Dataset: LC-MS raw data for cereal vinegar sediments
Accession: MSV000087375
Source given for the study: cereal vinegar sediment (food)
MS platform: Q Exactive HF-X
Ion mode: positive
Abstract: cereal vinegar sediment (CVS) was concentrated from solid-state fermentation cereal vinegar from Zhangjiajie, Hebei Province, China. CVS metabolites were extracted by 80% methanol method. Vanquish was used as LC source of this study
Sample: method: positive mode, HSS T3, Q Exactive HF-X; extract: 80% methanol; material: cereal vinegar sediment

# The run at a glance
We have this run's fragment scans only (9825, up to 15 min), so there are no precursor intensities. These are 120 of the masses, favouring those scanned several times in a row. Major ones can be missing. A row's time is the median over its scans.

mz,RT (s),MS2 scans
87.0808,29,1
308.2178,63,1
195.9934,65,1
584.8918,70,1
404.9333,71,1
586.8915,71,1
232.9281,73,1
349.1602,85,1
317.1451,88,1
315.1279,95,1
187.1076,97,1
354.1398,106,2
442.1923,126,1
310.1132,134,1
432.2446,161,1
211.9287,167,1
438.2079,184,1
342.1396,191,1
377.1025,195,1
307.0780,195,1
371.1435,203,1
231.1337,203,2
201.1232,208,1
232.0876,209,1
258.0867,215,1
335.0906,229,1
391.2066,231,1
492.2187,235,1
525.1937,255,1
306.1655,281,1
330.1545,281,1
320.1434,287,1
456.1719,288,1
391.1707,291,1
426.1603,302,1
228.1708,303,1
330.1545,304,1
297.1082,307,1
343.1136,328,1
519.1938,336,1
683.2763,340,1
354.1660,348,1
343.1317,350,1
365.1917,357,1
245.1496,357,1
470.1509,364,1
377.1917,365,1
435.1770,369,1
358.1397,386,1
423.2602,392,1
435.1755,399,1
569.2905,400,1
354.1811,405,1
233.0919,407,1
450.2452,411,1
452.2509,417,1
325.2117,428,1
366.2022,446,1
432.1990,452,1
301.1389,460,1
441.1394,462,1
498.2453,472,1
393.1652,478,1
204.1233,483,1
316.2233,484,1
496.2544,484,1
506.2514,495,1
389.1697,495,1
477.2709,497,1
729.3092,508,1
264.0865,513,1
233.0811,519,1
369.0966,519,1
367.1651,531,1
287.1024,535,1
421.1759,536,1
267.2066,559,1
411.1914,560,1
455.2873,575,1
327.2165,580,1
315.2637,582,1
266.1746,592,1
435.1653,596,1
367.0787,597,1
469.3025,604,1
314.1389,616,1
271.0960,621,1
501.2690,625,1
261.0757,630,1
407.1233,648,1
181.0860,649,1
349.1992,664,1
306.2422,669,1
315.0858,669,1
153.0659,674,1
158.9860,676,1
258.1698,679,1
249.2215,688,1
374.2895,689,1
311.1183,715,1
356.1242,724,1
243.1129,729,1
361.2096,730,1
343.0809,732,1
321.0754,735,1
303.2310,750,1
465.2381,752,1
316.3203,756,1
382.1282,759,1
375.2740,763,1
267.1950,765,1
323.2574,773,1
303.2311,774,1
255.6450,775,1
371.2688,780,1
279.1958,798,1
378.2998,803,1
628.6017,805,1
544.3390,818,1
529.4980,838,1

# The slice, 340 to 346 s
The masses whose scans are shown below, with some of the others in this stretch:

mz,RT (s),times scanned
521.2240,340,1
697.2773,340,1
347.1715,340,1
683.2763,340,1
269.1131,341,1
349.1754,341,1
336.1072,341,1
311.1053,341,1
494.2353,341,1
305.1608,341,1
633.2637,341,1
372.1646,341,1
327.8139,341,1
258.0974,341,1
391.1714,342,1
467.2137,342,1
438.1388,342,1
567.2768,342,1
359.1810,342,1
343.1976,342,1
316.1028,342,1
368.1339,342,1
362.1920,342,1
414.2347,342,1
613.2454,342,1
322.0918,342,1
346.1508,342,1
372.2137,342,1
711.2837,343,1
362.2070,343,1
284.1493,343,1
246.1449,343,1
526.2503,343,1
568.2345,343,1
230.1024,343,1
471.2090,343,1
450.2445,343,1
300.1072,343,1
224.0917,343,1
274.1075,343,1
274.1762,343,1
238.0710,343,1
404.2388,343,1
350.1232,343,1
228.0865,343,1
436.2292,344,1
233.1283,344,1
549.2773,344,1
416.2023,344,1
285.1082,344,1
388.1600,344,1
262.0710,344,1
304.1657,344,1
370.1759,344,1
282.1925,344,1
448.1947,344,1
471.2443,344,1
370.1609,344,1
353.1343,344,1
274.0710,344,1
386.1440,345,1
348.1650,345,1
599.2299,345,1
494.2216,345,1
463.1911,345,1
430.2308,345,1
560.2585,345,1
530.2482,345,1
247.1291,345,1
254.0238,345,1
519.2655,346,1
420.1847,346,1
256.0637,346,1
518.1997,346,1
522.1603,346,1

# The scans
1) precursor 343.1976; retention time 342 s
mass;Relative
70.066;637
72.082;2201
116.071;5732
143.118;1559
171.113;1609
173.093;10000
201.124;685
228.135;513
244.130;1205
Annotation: C15H27N4O5+; most likely C15H26N4O5 as [M+H]+. No structure assigned. Likely class: Polypeptides.
Peak assignments:
- 244.130 = C10H18N3O4+
- 228.135 = C10H18N3O3+
- 201.124 = C9H17N2O3+
- 173.093 = C7H13N2O3+
- 171.113 = C8H15N2O2+
- 143.118 = C7H15N2O+
- 116.071 = C5H10NO2+
- 72.082 = C4H10N+
- 70.066 = C4H8N+

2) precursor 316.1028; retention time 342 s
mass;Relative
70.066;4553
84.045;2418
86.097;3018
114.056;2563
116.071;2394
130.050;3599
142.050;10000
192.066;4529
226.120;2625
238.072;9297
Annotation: Ion formula C13H18NO8+; adduct and structure open.
Peak assignments:
- 238.072 = C11H12NO5+
- 192.066 = C10H10NO3+
- 142.050 = C6H8NO3+
- 130.050 = C5H8NO3+
- 116.071 = C5H10NO2+
- 114.056 = C5H8NO2+
- 86.097 = C5H12N+
- 84.045 = C4H6NO+
- 70.066 = C4H8N+

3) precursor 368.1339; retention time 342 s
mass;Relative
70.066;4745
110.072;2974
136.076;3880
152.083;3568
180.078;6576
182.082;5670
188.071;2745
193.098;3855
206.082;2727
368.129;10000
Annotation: Losses from the precursor: C6H10O5 to 206.082, C6H12O6 to 188.071. Low-mass fragments fit 152.083 C7H10N3O+, 136.076 C8H10NO+, 110.072 C5H8N3+, 70.066 C4H8N+. No formula scored well. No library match.

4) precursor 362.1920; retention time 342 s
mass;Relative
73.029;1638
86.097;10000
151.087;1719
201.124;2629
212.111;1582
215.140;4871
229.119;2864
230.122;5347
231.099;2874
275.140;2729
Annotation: Tentatively Leu-Glu-Thr, CC(C)CC(N)C(=O)NC(CCC(=O)O)C(=O)NC(C(=O)O)C(C)O or a related isomer (C15H27N3O7, [M+H]+).
Peak assignments:
- 231.099 = C9H15N2O5+
- 229.119 = C10H17N2O4+
- 215.140 = C10H19N2O3+
- 201.124 = C9H17N2O3+
- 151.087 = C8H11N2O+
- 86.097 = C5H12N+
- 73.029 = C3H5O2+

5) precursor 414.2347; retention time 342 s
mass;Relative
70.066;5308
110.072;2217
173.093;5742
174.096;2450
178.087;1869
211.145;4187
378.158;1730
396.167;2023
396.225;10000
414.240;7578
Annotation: Losses from the precursor: H2O to 396.225. Candidate ion formulas, none certain: C18H32N5O6+ 0.76. If right, neutral C18H31N5O6, [M+H]+. Assuming C18H32N5O6+: assigned product ions: 396.225 C18H30N5O5+, 211.145 C11H19N2O2+, 178.087 C10H12NO2+, 173.093 C7H13N2O3+, 110.072 C5H8N3+, 70.066 C4H8N+. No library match.

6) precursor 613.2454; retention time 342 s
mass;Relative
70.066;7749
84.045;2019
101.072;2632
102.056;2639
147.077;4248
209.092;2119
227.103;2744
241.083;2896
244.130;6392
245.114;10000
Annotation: Low-mass fragments fit 147.077 C5H11N2O3+, 102.056 C4H8NO2+, 101.072 C4H9N2O+, 84.045 C4H6NO+, 70.066 C4H8N+. No formula scored well. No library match.

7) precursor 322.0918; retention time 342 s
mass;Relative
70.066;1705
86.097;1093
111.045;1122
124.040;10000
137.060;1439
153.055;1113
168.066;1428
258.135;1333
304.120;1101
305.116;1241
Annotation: Ion formula probably C15H16NO7+.
Peak assignments:
- 168.066 = C8H10NO3+
- 153.055 = C8H9O3+
- 137.060 = C8H9O2+
- 124.040 = C6H6NO2+
- 111.045 = C6H7O2+
- 70.066 = C4H8N+

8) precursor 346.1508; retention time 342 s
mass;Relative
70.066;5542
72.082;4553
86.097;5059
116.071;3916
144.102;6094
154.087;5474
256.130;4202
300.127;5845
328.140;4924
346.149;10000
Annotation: Low-mass fragments fit 154.087 C8H12NO2+, 144.102 C7H14NO2+, 116.071 C5H10NO2+, 86.097 C5H12N+, 72.082 C4H10N+, 70.066 C4H8N+. No formula scored well. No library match.

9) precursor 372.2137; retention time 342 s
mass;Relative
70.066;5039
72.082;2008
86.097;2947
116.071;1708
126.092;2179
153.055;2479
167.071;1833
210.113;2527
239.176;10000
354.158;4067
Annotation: Low-mass fragments fit 153.055 C8H9O3+, 126.092 C7H12NO+, 116.071 C5H10NO2+, 86.097 C5H12N+, 72.082 C4H10N+, 70.066 C4H8N+. No formula scored well. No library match.

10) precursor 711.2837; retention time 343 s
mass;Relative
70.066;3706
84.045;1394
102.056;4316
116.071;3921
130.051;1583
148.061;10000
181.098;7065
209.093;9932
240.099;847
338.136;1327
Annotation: Low-mass fragments fit 130.051 C5H8NO3+, 116.071 C5H10NO2+, 102.056 C4H8NO2+, 84.045 C4H6NO+, 70.066 C4H8N+. No formula scored well. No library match.

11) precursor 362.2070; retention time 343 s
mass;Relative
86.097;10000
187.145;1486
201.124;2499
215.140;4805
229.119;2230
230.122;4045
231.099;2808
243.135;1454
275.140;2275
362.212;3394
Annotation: Ion formula probably C19H28N3O4+.
Peak assignments:
- 362.212 = C19H28N3O4+ (precursor)
- 275.140 = C15H19N2O3+
- 243.135 = C11H19N2O4+
- 229.119 = C10H17N2O4+
- 215.140 = C10H19N2O3+
- 201.124 = C9H17N2O3+
- 187.145 = C9H19N2O2+
- 86.097 = C5H12N+

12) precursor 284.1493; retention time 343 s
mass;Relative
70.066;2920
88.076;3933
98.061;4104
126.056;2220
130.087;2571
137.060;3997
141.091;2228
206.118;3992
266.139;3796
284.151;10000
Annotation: C14H22NO5+; most likely C14H21NO5 as [M+H]+. No structure assigned.
Peak assignments:
- 284.151 = C14H22NO5+ (precursor)
- 206.118 = C12H16NO2+
- 141.091 = C8H13O2+
- 137.060 = C8H9O2+
- 130.087 = C6H12NO2+
- 126.056 = C6H8NO2+
- 98.061 = C5H8NO+
- 88.076 = C4H10NO+
- 70.066 = C4H8N+

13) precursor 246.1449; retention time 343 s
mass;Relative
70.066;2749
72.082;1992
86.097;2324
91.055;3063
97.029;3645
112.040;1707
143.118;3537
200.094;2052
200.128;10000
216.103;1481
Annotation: Ion formula probably C10H20N3O4+.
Peak assignments:
- 200.094 = C9H14NO4+
- 143.118 = C7H15N2O+
- 112.040 = C5H6NO2+
- 97.029 = C5H5O2+
- 91.055 = C7H7+
- 86.097 = C5H12N+
- 72.082 = C4H10N+
- 70.066 = C4H8N+

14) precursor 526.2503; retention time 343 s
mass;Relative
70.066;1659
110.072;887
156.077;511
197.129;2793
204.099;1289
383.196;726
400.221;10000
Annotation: Low-mass fragments fit 156.077 C6H10N3O2+, 110.072 C5H8N3+, 70.066 C4H8N+. Candidate ion formulas, none certain: C23H36N5O9+ 0.09. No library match.

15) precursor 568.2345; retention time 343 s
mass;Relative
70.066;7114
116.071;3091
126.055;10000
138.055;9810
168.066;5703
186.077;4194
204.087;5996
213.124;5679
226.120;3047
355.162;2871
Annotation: C22H38N3O14+; most likely C22H37N3O14 as [M+H]+. No structure assigned.
Peak assignments:
- 355.162 = C14H27O10+
- 226.120 = C10H16N3O3+
- 213.124 = C10H17N2O3+
- 204.087 = C8H14NO5+
- 186.077 = C8H12NO4+
- 168.066 = C8H10NO3+
- 138.055 = C7H8NO2+
- 126.055 = C6H8NO2+
- 116.071 = C5H10NO2+
- 70.066 = C4H8N+

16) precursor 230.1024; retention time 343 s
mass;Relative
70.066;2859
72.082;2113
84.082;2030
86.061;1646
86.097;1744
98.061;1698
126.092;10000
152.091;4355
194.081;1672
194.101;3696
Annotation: C10H16NO5+; most likely C10H15NO5 as [M+H]+. No structure assigned.
Peak assignments:
- 194.081 = C10H12NO3+
- 126.092 = C7H12NO+
- 98.061 = C5H8NO+
- 86.097 = C5H12N+
- 86.061 = C4H8NO+
- 84.082 = C5H10N+
- 72.082 = C4H10N+
- 70.066 = C4H8N+

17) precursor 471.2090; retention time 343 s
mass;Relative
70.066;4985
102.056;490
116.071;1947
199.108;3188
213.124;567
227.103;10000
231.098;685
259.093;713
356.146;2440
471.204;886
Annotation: C20H31N4O9+; most likely C20H30N4O9 as [M+H]+. No structure assigned. Likely class: Polypeptides.
Peak assignments:
- 356.146 = C15H22N3O7+
- 259.093 = C10H15N2O6+
- 231.098 = C9H15N2O5+
- 227.103 = C10H15N2O4+
- 213.124 = C10H17N2O3+
- 199.108 = C9H15N2O3+
- 116.071 = C5H10NO2+
- 102.056 = C4H8NO2+
- 70.066 = C4H8N+

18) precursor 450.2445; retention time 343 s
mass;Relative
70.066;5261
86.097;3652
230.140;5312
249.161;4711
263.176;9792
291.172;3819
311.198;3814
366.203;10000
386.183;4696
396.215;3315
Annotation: Losses from the precursor: 3 H2O to 396.215. Low-mass fragments fit 86.097 C5H12N+, 70.066 C4H8N+. No formula scored well. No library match.

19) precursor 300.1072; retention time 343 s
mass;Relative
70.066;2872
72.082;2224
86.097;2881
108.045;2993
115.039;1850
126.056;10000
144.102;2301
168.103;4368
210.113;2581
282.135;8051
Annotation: C13H18NO7+; most likely C13H17NO7 as [M+H]+. No structure assigned.
Peak assignments:
- 210.113 = C11H16NO3+
- 168.103 = C9H14NO2+
- 144.102 = C7H14NO2+
- 126.056 = C6H8NO2+
- 115.039 = C5H7O3+
- 108.045 = C6H6NO+
- 86.097 = C5H12N+
- 72.082 = C4H10N+
- 70.066 = C4H8N+

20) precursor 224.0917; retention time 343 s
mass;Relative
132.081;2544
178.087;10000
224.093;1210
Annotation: Ion formula C11H14NO4+; adduct and structure open.
Peak assignments:
- 224.093 = C11H14NO4+ (precursor)
- 178.087 = C10H12NO2+
- 132.081 = C9H10N+

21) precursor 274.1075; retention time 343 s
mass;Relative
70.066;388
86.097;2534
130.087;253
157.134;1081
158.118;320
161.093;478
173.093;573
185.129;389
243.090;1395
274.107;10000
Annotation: Ion formula probably C15H16NO4+. This ion alone may not settle the call.

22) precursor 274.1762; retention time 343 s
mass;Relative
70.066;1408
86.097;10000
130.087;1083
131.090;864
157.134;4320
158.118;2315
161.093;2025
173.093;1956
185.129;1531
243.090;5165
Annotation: C12H24N3O4+; most likely C12H23N3O4 as [M+H]+. No structure assigned.
Peak assignments:
- 185.129 = C9H17N2O2+
- 173.093 = C7H13N2O3+
- 161.093 = C6H13N2O3+
- 158.118 = C8H16NO2+
- 157.134 = C8H17N2O+
- 130.087 = C6H12NO2+
- 86.097 = C5H12N+
- 70.066 = C4H8N+

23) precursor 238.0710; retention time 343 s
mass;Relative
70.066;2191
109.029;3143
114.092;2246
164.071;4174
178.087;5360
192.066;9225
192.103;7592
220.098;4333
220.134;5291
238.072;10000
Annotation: C11H12NO5+; most likely C11H11NO5 as [M+H]+. No structure assigned.
Peak assignments:
- 238.072 = C11H12NO5+ (precursor)
- 192.066 = C10H10NO3+
- 164.071 = C9H10NO2+
- 109.029 = C6H5O2+
- 70.066 = C4H8N+

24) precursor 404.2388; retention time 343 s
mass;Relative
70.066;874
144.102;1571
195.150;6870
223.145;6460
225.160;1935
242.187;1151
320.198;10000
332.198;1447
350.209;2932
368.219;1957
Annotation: C18H34N3O7+; most likely C18H33N3O7 as [M+H]+. No structure assigned. Likely class: Carboxylic acids and derivatives.
Peak assignments:
- 368.219 = C18H30N3O5+
- 350.209 = C18H28N3O4+
- 332.198 = C18H26N3O3+
- 320.198 = C17H26N3O3+
- 242.187 = C12H24N3O2+
- 225.160 = C12H21N2O2+
- 223.145 = C12H19N2O2+
- 195.150 = C11H19N2O+
- 144.102 = C7H14NO2+
- 70.066 = C4H8N+

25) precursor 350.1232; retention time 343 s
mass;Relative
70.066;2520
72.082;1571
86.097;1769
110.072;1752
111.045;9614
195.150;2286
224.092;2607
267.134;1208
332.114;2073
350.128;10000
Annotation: Losses from the precursor: H2O to 332.114. Low-mass fragments fit 111.045 C6H7O2+, 110.072 C5H8N3+, 86.097 C5H12N+, 72.082 C4H10N+, 70.066 C4H8N+. No formula scored well. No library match.

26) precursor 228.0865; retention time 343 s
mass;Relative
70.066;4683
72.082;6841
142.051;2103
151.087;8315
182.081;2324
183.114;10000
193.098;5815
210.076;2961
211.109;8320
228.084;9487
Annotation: Losses from the precursor: CH2O2 to 182.081. Low-mass fragments fit 151.087 C8H11N2O+, 142.051 C6H8NO3+, 72.082 C4H10N+, 70.066 C4H8N+. No formula scored well. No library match.

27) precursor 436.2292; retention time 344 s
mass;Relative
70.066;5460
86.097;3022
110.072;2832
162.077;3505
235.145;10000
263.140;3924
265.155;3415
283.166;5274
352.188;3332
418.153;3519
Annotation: Low-mass fragments fit 162.077 C6H12NO4+, 110.072 C5H8N3+, 86.097 C5H12N+, 70.066 C4H8N+. No formula scored well. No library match.

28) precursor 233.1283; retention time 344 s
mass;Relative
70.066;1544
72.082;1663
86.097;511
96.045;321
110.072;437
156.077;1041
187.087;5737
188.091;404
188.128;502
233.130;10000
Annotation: Ion formula C13H17N2O2+; adduct and structure open.
Peak assignments:
- 233.130 = C13H17N2O2+ (precursor)
- 187.087 = C11H11N2O+
- 96.045 = C5H6NO+
- 86.097 = C5H12N+
- 72.082 = C4H10N+
- 70.066 = C4H8N+

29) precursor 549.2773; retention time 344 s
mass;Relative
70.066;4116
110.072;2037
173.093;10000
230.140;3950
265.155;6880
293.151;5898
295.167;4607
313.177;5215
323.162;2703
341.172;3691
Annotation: Low-mass fragments fit 173.093 C7H13N2O3+, 110.072 C5H8N3+, 70.066 C4H8N+. Candidate ion formulas, none certain: C23H41N4O11+ 0.12. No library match.

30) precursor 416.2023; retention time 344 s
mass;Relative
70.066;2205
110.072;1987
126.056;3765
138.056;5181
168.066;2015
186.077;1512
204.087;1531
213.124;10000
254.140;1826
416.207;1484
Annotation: Ion formula probably C18H30N3O8+.
Peak assignments:
- 416.207 = C18H30N3O8+ (precursor)
- 254.140 = C13H20NO4+
- 213.124 = C10H17N2O3+
- 204.087 = C8H14NO5+
- 186.077 = C8H12NO4+
- 168.066 = C8H10NO3+
- 138.056 = C7H8NO2+
- 126.056 = C6H8NO2+
- 110.072 = C5H8N3+
- 70.066 = C4H8N+

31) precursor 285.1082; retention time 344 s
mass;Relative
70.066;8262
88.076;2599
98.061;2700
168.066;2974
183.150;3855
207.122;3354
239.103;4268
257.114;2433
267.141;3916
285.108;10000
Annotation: Ion formula probably C12H17N2O6+. Possibly formed in the source.
Peak assignments:
- 285.108 = C12H17N2O6+ (precursor)
- 257.114 = C11H17N2O5+
- 239.103 = C11H15N2O4+
- 168.066 = C8H10NO3+
- 98.061 = C5H8NO+
- 88.076 = C4H10NO+
- 70.066 = C4H8N+

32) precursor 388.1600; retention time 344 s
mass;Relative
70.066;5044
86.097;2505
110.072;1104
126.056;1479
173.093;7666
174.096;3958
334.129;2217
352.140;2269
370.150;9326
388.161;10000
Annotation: Ion formula probably C17H26NO9+. This scan alone may not settle the call.
Peak assignments:
- 388.161 = C17H26NO9+ (precursor)
- 370.150 = C17H24NO8+
- 352.140 = C17H22NO7+
- 334.129 = C14H22O9+•
- 126.056 = C6H8NO2+
- 86.097 = C5H12N+
- 70.066 = C4H8N+

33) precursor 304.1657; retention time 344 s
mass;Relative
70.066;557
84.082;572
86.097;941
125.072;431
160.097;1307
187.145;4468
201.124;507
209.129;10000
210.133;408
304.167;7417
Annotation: Ion formula probably C16H22N3O3+.
Peak assignments:
- 304.167 = C16H22N3O3+ (precursor)
- 209.129 = C11H17N2O2+
- 201.124 = C9H17N2O3+
- 160.097 = C7H14NO3+
- 125.072 = C6H9N2O+
- 86.097 = C5H12N+
- 84.082 = C5H10N+
- 70.066 = C4H8N+

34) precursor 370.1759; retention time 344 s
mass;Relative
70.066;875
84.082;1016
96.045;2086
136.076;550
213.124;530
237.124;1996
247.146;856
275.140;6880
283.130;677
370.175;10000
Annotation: Candidate ion formulas, none certain: C20H24N3O4+ 0.81. If right, neutral C20H23N3O4, [M+H]+. Assuming C20H24N3O4+: assigned ions: 275.140 C15H19N2O3+, 247.146 C14H19N2O2+, 237.124 C12H17N2O3+, 213.124 C10H17N2O3+, 136.076 C8H10NO+, 96.045 C5H6NO+, 84.082 C5H10N+, 70.066 C4H8N+. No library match.

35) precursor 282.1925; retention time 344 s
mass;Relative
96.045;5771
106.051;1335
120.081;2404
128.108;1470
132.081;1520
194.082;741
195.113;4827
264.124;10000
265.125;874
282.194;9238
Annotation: Low-mass fragments fit 106.051 C3H8NO3+. No formula scored well. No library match.

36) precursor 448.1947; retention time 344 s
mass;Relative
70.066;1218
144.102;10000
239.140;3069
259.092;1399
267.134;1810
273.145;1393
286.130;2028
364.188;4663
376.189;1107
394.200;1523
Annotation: Low-mass fragments fit 144.102 C7H14NO2+, 70.066 C4H8N+. No formula scored well. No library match.

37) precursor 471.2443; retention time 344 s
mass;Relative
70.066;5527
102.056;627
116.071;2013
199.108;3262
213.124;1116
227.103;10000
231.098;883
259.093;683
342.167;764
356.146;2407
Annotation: Low-mass fragments fit 116.071 C5H10NO2+, 102.056 C4H8NO2+, 70.066 C4H8N+. Candidate ion formulas, none certain: C21H35N4O8+ 0.15. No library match.

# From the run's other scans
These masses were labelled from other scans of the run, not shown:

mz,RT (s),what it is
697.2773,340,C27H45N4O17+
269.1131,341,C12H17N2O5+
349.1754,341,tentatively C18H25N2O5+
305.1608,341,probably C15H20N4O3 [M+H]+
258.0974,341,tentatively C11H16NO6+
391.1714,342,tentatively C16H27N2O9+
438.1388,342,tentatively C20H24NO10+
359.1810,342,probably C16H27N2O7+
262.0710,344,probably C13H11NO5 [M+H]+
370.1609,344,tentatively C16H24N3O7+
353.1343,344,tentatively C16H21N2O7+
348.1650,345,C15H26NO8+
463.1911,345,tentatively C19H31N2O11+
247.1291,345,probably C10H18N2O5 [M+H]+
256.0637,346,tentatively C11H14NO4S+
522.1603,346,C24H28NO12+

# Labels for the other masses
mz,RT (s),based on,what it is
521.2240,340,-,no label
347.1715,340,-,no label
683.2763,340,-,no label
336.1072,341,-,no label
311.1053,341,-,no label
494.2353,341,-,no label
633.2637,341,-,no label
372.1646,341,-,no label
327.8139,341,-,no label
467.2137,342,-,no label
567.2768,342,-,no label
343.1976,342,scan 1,probably C15H26N4O5 [M+H]+
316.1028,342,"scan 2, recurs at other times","C13H18NO8+ (perhaps background, or a peak's tail)"
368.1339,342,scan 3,no label
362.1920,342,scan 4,"tentatively Leu-Glu-Thr or an isomer, C15H27N3O7 [M+H]+"
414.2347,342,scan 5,no label
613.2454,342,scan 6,no label
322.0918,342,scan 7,tentatively C15H16NO7+
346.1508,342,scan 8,no label
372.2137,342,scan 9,no label
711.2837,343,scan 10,no label
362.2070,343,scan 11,tentatively C19H28N3O4+
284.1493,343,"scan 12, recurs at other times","probably C14H21NO5 [M+H]+ (perhaps background, or a peak's tail)"
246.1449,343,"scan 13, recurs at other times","tentatively C10H20N3O4+ (perhaps background, or a peak's tail)"
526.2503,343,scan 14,no label
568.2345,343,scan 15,probably C22H37N3O14 [M+H]+
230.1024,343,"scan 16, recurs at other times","probably C10H15NO5 [M+H]+ (perhaps background, or a peak's tail)"
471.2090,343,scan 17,probably C20H30N4O9 [M+H]+
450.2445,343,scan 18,no label
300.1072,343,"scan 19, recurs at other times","probably C13H17NO7 [M+H]+ (perhaps background, or a peak's tail)"
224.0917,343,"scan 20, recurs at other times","C11H14NO4+ (perhaps background, or a peak's tail)"
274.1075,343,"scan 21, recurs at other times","tentatively C15H16NO4+ (perhaps background, or a peak's tail)"
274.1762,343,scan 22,probably C12H23N3O4 [M+H]+
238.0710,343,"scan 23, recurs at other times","probably C11H11NO5 [M+H]+ (perhaps background, or a peak's tail)"
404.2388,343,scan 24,probably C18H33N3O7 [M+H]+
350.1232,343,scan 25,no label
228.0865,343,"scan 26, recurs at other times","no label (perhaps background, or a peak's tail)"
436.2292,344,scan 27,no label
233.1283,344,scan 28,C13H17N2O2+
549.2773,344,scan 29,no label
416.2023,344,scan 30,tentatively C18H30N3O8+
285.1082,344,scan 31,tentatively C12H17N2O6+
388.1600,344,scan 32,tentatively C17H26NO9+
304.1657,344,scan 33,tentatively C16H22N3O3+
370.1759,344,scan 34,no label
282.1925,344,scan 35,no label
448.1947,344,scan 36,no label
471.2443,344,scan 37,no label
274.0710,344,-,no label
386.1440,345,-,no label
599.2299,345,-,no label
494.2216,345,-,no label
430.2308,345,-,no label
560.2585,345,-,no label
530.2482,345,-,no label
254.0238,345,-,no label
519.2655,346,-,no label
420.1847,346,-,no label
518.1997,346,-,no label